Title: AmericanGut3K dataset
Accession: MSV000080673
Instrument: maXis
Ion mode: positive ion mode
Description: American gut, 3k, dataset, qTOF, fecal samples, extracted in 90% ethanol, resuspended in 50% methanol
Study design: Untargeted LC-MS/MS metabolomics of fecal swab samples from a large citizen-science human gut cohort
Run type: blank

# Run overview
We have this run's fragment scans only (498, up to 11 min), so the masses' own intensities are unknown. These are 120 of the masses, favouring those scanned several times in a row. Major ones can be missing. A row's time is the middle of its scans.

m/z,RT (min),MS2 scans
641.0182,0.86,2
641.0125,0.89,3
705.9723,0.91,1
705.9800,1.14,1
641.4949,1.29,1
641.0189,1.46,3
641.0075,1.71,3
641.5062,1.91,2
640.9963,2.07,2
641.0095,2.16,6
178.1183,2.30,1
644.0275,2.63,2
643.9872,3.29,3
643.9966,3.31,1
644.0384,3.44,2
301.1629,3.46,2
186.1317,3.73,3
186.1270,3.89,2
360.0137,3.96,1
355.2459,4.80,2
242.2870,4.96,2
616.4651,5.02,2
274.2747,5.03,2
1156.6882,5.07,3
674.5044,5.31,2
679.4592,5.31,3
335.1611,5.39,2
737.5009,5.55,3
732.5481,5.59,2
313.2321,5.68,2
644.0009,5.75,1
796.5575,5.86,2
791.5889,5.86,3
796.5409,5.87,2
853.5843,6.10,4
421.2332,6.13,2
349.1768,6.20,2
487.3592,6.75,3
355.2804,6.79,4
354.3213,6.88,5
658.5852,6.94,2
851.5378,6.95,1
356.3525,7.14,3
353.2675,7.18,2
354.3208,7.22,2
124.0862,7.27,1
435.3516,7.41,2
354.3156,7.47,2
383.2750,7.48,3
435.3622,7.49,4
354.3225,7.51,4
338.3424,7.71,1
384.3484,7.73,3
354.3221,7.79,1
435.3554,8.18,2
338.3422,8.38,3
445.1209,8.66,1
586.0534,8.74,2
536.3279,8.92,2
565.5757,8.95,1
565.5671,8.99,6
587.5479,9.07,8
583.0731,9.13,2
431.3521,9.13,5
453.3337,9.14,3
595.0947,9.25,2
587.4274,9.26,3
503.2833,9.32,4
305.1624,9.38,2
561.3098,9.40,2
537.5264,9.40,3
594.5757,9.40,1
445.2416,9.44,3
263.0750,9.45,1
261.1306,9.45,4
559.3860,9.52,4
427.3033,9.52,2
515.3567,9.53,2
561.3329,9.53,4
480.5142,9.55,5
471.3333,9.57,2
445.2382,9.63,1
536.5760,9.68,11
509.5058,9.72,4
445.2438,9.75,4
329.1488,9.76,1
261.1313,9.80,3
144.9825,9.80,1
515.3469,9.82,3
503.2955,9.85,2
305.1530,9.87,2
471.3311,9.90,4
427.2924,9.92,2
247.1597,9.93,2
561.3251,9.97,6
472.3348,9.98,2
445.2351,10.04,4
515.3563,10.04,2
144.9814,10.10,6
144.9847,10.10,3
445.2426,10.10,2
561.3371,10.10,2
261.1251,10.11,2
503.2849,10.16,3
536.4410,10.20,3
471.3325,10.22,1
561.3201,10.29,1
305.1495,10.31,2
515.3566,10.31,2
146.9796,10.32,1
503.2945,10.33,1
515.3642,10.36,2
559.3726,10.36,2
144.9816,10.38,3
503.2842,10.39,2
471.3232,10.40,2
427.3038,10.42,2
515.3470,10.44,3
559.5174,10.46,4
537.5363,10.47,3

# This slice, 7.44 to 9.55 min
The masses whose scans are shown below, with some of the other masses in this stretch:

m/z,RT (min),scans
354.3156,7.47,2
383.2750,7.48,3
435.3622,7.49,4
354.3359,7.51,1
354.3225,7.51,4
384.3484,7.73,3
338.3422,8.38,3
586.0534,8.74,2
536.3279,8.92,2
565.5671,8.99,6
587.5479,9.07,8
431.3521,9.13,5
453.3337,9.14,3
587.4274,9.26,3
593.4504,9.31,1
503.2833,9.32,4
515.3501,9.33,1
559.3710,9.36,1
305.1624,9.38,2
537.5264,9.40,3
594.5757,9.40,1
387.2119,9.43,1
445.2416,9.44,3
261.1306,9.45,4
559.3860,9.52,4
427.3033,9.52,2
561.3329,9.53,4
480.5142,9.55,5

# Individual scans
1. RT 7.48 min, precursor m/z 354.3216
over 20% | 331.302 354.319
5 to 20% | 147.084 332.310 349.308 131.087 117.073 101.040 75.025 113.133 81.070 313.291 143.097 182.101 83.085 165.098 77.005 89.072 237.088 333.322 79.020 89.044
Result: Small ions: 113.133 C8H17+, 89.072 C3H9N2O+, 83.085 C6H11+, 81.070 C6H9+.

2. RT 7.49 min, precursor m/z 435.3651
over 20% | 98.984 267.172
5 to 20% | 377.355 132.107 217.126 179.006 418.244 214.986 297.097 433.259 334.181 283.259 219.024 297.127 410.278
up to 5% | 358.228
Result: Tentative composition C24H51O6+. A better scan would help confirm this. Some main peaks are unassigned, so the spectrum may be mixed.

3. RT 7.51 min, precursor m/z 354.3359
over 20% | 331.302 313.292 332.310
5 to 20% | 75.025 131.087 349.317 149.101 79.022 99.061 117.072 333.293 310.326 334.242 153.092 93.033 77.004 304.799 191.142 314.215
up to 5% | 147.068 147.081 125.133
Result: Tentative composition C22H44NO2+. A better scan would help confirm this. Some main peaks are unassigned, so the spectrum may be mixed.

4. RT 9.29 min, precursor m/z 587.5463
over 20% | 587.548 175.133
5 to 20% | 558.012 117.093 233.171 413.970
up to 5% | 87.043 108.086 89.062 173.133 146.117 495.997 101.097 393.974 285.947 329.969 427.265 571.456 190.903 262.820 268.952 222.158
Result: Small ions: 173.133 C13H17+, 101.097 C6H13O+, 87.043 C4H7O2+.

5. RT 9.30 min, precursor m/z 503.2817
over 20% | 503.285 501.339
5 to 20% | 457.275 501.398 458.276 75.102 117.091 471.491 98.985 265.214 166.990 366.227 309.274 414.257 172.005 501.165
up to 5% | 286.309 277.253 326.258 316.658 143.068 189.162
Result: Mass differences fit CH2O2 to 457.275. Small ions: 117.091 C6H13O2+.

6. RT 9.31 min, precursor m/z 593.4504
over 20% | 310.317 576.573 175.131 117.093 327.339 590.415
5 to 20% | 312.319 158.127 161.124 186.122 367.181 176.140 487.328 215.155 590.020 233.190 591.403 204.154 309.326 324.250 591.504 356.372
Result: Unknown.

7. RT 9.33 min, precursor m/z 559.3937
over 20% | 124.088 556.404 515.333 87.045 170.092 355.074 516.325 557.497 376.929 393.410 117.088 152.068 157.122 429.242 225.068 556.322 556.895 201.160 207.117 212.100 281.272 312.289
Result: Small ions: 170.092 C7H12N3O2+, 157.122 C9H17O2+, 87.045 C4H7O2+.

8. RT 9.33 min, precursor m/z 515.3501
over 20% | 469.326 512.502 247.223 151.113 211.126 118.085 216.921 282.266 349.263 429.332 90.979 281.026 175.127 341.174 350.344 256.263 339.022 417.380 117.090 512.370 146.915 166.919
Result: Tentative composition C28H52O6P+. A better scan would help confirm this.

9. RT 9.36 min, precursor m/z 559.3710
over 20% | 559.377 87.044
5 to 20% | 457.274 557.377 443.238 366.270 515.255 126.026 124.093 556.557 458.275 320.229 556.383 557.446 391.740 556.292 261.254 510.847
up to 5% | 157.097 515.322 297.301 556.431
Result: Small ions: 87.044 C4H7O2+.

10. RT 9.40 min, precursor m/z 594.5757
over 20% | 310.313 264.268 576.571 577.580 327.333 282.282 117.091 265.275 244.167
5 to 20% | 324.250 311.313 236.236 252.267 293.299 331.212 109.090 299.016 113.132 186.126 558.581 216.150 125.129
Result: Small ions: 117.091 C6H13O2+, 113.132 C8H17+.

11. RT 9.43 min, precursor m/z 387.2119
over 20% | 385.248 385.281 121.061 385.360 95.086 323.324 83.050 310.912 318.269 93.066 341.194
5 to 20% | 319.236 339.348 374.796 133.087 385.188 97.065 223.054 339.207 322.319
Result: Mass differences fit CH4S to 339.207. Small ions: 97.065 C6H9O+, 95.086 C7H11+, 83.050 C5H7O+.

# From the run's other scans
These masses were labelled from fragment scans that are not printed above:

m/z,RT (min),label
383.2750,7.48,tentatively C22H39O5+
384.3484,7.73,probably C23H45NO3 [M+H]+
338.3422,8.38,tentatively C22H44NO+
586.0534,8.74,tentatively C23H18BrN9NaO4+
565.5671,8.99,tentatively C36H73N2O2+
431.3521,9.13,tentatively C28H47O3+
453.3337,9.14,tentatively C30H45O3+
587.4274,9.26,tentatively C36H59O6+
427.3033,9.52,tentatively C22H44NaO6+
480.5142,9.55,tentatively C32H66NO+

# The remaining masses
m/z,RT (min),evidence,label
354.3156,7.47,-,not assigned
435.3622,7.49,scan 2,tentatively C24H51O6+ (the spectrum may be mixed)
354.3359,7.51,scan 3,tentatively C22H44NO2+ (the spectrum may be mixed)
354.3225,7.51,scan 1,not assigned
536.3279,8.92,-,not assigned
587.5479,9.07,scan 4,not assigned
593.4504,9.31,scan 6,not assigned
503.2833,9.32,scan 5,not assigned
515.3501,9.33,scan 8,tentatively C28H52O6P+
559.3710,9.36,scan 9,not assigned
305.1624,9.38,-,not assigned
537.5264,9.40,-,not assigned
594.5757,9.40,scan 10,not assigned
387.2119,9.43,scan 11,not assigned
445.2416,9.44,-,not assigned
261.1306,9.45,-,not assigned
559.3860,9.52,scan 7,not assigned
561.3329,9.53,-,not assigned